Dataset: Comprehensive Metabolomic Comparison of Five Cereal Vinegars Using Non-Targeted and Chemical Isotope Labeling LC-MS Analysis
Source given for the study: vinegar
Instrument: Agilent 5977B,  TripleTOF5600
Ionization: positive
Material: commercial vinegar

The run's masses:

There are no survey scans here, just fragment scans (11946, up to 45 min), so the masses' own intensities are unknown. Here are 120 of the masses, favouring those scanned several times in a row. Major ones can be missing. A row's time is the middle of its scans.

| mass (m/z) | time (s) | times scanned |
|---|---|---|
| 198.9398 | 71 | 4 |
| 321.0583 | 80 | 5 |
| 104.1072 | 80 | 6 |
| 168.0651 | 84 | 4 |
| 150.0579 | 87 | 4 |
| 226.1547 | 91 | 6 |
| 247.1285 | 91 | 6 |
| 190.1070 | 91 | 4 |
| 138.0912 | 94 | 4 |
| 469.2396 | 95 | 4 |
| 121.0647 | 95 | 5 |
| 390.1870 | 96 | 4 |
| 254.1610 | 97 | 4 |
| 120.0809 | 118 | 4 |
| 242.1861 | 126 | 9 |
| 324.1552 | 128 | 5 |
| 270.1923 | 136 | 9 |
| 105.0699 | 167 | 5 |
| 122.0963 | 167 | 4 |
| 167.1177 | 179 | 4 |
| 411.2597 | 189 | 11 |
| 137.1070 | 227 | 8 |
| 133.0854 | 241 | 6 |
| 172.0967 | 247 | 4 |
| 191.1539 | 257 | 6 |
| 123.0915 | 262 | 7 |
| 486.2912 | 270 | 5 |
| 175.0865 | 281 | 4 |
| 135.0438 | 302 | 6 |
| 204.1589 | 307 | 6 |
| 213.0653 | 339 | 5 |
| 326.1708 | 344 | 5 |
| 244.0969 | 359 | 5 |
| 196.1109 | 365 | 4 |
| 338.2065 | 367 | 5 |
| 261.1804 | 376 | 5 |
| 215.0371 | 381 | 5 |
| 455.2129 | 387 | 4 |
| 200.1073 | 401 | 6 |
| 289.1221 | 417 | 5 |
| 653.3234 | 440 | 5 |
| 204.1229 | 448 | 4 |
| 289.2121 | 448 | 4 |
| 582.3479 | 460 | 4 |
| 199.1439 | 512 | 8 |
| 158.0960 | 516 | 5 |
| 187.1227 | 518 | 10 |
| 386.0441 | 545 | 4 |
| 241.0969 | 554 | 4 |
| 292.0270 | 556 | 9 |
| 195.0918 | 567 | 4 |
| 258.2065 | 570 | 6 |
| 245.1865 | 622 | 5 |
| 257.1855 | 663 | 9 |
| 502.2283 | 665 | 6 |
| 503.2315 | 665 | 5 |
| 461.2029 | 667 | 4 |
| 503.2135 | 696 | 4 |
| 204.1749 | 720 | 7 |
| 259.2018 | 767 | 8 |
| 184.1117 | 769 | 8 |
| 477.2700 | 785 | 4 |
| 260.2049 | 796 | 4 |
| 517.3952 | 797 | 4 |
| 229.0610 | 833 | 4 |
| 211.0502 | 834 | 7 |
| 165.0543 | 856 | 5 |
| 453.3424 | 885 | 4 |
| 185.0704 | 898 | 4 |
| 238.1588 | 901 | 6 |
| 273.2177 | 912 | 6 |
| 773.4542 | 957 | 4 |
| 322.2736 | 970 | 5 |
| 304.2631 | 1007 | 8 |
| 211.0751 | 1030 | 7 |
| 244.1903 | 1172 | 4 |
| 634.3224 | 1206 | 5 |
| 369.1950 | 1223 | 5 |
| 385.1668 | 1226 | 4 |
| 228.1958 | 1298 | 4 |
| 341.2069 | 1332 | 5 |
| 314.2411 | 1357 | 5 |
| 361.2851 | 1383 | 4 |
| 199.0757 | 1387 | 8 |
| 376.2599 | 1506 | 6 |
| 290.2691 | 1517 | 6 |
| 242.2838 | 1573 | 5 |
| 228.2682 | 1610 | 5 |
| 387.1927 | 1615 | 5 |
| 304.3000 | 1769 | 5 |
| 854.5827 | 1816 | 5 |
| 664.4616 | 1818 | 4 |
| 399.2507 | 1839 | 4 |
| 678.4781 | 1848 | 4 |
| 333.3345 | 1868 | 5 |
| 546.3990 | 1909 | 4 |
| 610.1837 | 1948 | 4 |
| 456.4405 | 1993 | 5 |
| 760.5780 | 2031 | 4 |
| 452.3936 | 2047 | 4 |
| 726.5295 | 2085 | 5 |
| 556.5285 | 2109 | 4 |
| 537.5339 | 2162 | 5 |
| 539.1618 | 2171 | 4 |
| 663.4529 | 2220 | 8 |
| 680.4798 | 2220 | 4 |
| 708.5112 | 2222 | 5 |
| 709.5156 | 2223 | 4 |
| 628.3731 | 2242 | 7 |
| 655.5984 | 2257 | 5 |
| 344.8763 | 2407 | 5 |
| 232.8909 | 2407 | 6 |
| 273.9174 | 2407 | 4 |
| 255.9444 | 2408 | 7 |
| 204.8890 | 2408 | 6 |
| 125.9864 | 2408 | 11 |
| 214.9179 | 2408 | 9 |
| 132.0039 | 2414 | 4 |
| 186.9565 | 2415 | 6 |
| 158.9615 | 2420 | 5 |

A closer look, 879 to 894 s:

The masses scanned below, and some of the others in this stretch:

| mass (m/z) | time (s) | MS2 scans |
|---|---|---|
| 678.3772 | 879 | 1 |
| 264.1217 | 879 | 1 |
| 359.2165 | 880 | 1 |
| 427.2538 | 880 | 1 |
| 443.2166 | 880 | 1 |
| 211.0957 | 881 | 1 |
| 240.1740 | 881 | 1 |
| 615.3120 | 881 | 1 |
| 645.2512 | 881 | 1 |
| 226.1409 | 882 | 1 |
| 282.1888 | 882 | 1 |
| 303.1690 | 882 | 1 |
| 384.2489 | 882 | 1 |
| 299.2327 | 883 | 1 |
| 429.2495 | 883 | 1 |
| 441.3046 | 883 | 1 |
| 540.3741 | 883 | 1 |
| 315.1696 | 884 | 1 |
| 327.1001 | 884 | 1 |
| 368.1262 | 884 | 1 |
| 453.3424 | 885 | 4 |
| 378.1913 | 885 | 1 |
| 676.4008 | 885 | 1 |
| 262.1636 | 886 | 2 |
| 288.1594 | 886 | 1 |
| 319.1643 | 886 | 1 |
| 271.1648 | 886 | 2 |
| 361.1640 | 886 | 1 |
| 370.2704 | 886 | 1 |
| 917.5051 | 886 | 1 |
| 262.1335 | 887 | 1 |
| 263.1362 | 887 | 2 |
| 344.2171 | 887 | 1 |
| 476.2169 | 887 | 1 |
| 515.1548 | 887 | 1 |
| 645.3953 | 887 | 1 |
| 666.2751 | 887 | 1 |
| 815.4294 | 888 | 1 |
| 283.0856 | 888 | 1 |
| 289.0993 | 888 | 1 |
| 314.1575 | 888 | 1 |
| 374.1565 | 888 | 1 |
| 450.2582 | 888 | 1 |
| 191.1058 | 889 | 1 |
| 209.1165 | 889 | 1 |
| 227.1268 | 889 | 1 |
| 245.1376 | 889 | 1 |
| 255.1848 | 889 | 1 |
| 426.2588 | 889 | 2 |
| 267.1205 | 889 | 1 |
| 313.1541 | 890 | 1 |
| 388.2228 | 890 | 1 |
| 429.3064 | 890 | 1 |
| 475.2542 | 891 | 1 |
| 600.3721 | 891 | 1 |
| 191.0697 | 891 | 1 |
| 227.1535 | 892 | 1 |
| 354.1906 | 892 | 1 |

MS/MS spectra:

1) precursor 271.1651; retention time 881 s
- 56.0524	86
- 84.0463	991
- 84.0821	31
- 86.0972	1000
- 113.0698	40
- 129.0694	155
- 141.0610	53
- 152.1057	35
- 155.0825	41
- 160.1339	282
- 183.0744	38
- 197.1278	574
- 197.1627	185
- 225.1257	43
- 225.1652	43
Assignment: C13H23N2O4+; most likely C13H22N2O4 as [M+H]+. No structure assigned. This scan alone may not settle the call.
Peak assignments:
- 86.0972 = C5H12N+ loss of C8H11NO4
- 129.0694 = C10H9+
- 155.0825 = C7H11N2O2+ loss of C6H12O2
- 160.1339 = C8H18NO2+ loss of C5H5NO2
- 197.1278 = C10H17N2O2+ loss of C3H6O2

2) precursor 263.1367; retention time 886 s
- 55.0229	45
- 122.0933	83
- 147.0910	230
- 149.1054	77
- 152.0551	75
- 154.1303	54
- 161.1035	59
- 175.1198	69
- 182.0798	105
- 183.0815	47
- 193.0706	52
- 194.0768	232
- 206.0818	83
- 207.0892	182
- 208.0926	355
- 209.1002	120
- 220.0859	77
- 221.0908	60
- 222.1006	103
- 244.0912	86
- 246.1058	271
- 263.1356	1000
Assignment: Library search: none. No confident formula. Losses from the precursor: C3H6 to 221.0908.

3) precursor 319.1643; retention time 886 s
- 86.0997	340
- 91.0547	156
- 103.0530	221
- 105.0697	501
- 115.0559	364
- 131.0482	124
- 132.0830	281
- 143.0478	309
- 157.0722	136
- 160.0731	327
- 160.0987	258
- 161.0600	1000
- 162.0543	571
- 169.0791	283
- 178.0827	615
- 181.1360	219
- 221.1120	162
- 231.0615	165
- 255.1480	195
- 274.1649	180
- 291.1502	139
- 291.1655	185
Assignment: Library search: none. No confident formula. Losses from the precursor: CH2O2 + H2O to 255.1480. Small ions: 105.0697 C8H9+, 91.0547 C7H7+.

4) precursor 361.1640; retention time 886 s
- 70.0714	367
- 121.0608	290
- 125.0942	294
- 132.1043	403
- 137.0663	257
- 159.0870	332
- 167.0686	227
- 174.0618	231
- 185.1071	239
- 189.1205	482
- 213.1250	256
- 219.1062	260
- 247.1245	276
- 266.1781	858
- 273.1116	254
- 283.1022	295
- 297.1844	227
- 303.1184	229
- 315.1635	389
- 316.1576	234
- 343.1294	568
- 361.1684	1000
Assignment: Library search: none. No confident formula.

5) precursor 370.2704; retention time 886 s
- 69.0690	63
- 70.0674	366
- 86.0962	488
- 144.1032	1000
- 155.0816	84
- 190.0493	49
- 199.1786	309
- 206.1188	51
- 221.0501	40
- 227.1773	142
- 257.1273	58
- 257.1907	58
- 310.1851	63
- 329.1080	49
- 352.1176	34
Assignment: C19H36N3O4+; most likely C19H35N3O4 as [M+H]+. No structure assigned. Likely class: Carboxylic acids and derivatives.
Candidates for C19H35N3O4 [M+H]+, with the chance of each:
- CCOC(=O)C1CCCN1C(=O)C(NC(=O)C(N)C(C)CC)C(C)CC (in silico): 10%
- none of these: 90%
Peak assignments:
- 69.0690 = C5H9+
- 86.0962 = C5H12N+
- 144.1032 = C7H14NO2+
- 155.0816 = C7H11N2O2+
- 190.0493 = C10H8NO3+
- 227.1773 = C12H23N2O2+ loss of C7H13NO2
- 257.1907 = C18H25O+

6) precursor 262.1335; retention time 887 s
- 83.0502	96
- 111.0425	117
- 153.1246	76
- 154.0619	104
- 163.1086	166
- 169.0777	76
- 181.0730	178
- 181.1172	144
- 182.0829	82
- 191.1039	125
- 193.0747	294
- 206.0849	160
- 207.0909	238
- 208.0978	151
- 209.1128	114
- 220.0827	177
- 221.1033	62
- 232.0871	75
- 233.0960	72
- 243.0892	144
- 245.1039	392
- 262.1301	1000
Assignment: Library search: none. No confident formula. Small ions: 83.0502 C5H7O+.

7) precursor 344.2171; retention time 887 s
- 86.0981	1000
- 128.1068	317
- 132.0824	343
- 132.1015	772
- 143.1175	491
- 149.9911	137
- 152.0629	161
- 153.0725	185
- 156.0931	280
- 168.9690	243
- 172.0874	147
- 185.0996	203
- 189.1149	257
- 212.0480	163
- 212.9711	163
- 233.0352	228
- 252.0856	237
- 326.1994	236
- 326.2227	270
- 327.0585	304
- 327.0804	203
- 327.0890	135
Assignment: Best ion formula, uncertain: C16H30N3O5+. Some main peaks are unassigned, so the spectrum may be mixed.

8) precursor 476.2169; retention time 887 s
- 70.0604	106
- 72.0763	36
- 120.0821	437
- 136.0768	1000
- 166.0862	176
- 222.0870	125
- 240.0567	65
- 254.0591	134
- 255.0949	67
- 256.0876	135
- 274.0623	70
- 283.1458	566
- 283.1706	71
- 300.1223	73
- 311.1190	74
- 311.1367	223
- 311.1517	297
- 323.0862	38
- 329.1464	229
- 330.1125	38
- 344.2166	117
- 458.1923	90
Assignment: C27H30N3O5+; most likely C27H29N3O5 as [M+H]+. No structure assigned.
Candidates for C27H29N3O5 [M+H]+, with the chance of each:
- Phe-Tyr-Phe, NC(Cc1ccccc1)C(=O)NC(Cc1ccc(O)cc1)C(=O)NC(Cc1ccccc1)C(=O)O: 49%
- Tyr-Phe-Phe, NC(Cc1ccc(O)cc1)C(=O)NC(Cc1ccccc1)C(=O)NC(Cc1ccccc1)C(=O)O: 13%
- Phe-Phe-Tyr, NC(Cc1ccccc1)C(=O)NC(Cc1ccccc1)C(=O)NC(Cc1ccc(O)cc1)C(=O)O: 11%
- none of these: 27%
Peak assignments:
- 120.0821 = C8H10N+
- 136.0768 = C8H10NO+
- 166.0862 = C9H12NO2+
- 222.0870 = C10H12N3O3+
- 256.0876 = C17H10N3+
- 283.1458 = C17H19N2O2+ loss of C10H11NO3
- 283.1706 = C19H23O2+ loss of C8H7N3O3
- 300.1223 = C17H18NO4+ loss of C10H12N2O
- 311.1190 = C21H15N2O+ loss of C6H15NO4
- 311.1517 = C19H21NO3+•
- 344.2166 = C25H28O+•

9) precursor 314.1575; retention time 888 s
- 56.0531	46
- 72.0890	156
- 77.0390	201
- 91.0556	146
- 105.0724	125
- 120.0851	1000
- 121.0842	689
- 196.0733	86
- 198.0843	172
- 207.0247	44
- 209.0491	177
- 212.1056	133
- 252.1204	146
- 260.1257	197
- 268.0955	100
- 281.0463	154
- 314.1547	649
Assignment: Composition C18H21N2O3+; not identified further. The selected precursor is its M+1 isotope peak.

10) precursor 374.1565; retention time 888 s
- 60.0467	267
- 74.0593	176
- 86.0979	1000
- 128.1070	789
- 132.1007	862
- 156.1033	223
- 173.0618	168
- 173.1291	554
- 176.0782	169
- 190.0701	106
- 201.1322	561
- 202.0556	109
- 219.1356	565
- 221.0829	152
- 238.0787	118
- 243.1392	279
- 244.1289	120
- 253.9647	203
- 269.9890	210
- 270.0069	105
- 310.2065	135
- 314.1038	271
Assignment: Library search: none. No confident formula. Small ions: 156.1033 C8H14NO2+, 74.0593 C3H8NO+.

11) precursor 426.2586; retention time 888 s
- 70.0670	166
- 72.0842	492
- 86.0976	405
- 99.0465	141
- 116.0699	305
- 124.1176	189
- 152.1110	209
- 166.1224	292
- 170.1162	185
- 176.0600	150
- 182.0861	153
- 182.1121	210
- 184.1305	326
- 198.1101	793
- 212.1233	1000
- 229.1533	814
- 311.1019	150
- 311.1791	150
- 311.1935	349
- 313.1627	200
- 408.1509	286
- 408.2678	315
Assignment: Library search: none. No confident formula. Small ions: 116.0699 C5H10NO2+, 86.0976 C5H12N+.

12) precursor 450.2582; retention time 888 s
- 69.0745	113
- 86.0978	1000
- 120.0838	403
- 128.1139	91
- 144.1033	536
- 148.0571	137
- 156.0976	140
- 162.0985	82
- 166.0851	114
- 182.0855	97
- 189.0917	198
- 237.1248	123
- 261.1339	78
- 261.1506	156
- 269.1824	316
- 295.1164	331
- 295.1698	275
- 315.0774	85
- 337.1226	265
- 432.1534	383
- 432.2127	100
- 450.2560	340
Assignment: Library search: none. No confident formula. Small ions: 144.1033 C7H14NO2+, 86.0978 C5H12N+.

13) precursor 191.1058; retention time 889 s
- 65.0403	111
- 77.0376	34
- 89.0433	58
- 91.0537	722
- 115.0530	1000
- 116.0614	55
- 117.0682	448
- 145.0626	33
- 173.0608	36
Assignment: Composition C12H15O2+; not identified further. This ion alone may not settle the call.

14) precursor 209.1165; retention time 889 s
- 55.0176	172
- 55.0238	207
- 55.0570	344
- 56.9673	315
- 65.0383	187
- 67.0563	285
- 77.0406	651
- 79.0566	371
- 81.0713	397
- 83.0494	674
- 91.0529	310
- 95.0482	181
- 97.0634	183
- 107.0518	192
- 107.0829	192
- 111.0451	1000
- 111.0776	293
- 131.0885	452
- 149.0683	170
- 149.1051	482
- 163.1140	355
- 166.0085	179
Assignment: Composition C12H17O3+; not identified further. Some main peaks are unassigned, so the spectrum may be mixed.

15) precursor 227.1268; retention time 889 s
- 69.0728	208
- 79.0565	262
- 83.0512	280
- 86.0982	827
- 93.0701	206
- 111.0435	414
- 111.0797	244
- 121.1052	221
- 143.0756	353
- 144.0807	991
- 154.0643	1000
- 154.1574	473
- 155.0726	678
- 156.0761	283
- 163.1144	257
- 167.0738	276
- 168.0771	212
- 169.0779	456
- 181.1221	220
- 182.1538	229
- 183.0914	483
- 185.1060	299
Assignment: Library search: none. No confident formula. Losses from the precursor: CH2O2 to 181.1221. Small ions: 144.0807 C10H10N+, 93.0701 C7H9+.

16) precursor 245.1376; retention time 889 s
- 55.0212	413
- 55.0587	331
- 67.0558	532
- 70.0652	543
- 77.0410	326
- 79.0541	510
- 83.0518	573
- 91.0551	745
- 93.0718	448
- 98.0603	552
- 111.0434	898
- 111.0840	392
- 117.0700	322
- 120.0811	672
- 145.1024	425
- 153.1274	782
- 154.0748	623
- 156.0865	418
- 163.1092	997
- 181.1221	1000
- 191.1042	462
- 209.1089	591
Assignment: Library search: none. No confident formula. Losses from the precursor: CH2O2 + H2O to 181.1221, C3H9NO2 to 154.0748. Small ions: 145.1024 C11H13+, 120.0811 C8H10N+, 117.0700 C9H9+, 91.0551 C7H7+, 79.0541 C6H7+, 70.0652 C4H8N+.

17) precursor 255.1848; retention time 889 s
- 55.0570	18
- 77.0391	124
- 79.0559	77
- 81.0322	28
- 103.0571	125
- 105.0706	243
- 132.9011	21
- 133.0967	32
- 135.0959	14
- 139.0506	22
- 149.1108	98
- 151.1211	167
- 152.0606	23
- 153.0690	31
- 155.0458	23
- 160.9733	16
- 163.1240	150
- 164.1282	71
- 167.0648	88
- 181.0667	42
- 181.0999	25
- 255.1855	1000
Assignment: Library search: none. No confident formula. Small ions: 105.0706 C8H9+, 77.0391 C6H5+.

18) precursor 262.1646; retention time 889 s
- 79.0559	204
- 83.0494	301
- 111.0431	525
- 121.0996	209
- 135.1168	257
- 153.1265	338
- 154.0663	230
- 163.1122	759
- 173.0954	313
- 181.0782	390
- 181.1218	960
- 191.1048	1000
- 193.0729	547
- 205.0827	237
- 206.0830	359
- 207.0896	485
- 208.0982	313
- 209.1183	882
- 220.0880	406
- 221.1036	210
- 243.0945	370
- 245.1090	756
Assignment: Composition C12H24NO5+; not identified further.

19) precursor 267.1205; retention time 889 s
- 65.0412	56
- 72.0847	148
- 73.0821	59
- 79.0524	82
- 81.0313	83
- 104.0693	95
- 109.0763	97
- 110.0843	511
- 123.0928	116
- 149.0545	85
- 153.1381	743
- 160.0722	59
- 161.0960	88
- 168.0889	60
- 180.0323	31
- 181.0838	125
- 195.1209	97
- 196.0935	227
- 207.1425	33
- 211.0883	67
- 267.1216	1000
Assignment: Composition C12H20NaO5+; not identified further. This ion alone may not settle the call.

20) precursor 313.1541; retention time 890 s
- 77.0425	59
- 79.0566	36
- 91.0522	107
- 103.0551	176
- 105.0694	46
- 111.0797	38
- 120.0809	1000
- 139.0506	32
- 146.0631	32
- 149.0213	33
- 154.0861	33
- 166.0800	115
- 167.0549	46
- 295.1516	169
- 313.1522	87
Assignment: [M+H]+ of C18H20N2O3; a weak lead is Phe-Phe, NC(Cc1ccccc1)C(=O)NC(Cc1ccccc1)C(=O)O or something close to it. Likely class: Carboxylic acids and derivatives.
Peak assignments:
- 103.0551 = C8H7+
- 105.0694 = C8H9+
- 120.0809 = C8H10N+ loss of C10H11NO3
- 313.1522 = precursor

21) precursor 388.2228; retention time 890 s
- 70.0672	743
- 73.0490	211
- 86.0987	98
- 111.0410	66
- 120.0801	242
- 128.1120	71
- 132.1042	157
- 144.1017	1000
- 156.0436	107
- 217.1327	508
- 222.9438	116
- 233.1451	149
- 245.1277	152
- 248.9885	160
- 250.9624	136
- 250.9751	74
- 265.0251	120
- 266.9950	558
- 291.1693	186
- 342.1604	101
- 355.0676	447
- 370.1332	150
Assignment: C21H30N3O4+; most likely C21H29N3O4 as [M+H]+. No structure assigned.

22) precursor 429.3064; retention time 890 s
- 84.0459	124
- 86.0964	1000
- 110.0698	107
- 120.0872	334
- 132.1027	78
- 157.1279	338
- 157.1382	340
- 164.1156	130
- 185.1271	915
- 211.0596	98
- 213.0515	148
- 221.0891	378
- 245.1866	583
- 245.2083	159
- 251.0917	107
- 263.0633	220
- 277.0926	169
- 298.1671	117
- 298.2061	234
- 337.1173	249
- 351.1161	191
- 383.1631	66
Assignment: Best ion formula, uncertain: C21H41N4O5+.

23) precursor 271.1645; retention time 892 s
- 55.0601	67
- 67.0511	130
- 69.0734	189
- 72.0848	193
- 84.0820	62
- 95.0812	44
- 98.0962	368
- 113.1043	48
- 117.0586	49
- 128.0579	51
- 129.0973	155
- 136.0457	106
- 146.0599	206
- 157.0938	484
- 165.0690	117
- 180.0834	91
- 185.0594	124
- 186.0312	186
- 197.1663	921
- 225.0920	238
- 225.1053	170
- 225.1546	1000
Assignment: C13H23N2O4+; most likely C13H22N2O4 as [M+H]+. No structure assigned. Some main peaks are unassigned, so the spectrum may be mixed.

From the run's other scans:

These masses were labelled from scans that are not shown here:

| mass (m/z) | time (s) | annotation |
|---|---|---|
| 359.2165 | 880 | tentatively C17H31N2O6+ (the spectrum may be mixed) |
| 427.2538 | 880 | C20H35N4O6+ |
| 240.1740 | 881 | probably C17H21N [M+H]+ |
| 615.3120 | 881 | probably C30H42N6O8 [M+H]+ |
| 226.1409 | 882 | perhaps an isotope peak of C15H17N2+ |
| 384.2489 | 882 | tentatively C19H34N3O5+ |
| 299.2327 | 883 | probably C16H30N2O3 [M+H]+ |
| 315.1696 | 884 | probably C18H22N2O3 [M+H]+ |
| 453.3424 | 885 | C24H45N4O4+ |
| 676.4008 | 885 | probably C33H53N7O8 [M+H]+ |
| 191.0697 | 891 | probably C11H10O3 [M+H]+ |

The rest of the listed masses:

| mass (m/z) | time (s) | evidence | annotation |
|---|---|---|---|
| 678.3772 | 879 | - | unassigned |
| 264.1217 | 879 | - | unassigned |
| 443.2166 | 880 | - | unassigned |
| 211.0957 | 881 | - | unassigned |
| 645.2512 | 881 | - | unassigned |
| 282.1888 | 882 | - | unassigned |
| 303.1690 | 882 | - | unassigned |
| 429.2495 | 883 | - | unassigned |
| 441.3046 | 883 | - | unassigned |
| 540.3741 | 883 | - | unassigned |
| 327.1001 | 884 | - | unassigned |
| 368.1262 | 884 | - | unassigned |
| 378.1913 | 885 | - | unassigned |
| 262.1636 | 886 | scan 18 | probably C12H24NO5+ |
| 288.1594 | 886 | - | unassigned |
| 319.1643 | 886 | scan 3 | unassigned |
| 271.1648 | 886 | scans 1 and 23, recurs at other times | probably C13H22N2O4 [M+H]+ (perhaps background, or a peak's tail) |
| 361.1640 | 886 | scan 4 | unassigned |
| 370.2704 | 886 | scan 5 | probably C19H35N3O4 [M+H]+ |
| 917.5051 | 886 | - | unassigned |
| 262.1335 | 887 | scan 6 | unassigned |
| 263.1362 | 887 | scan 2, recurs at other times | unassigned (perhaps background, or a peak's tail) |
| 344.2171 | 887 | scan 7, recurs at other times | tentatively C16H30N3O5+ (the spectrum may be mixed) (perhaps background, or a peak's tail) |
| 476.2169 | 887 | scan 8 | probably C27H29N3O5 [M+H]+ |
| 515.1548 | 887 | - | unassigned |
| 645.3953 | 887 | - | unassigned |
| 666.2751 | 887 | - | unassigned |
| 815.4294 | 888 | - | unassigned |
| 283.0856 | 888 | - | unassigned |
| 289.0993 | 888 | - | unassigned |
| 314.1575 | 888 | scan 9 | perhaps an isotope peak of C18H21N2O3+ |
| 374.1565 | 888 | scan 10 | unassigned |
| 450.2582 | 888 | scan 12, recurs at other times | unassigned (perhaps background, or a peak's tail) |
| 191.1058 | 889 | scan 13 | probably C12H15O2+ |
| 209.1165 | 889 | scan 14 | probably C12H17O3+ (the spectrum may be mixed) |
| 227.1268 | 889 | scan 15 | unassigned |
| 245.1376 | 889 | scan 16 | unassigned |
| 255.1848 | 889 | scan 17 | unassigned |
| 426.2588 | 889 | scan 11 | unassigned |
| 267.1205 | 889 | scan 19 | probably C12H20NaO5+ |
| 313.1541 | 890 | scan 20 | tentatively Phe-Phe or an isomer, C18H20N2O3 [M+H]+ |
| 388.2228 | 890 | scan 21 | probably C21H29N3O4 [M+H]+ |
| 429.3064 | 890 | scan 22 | tentatively C21H41N4O5+ |
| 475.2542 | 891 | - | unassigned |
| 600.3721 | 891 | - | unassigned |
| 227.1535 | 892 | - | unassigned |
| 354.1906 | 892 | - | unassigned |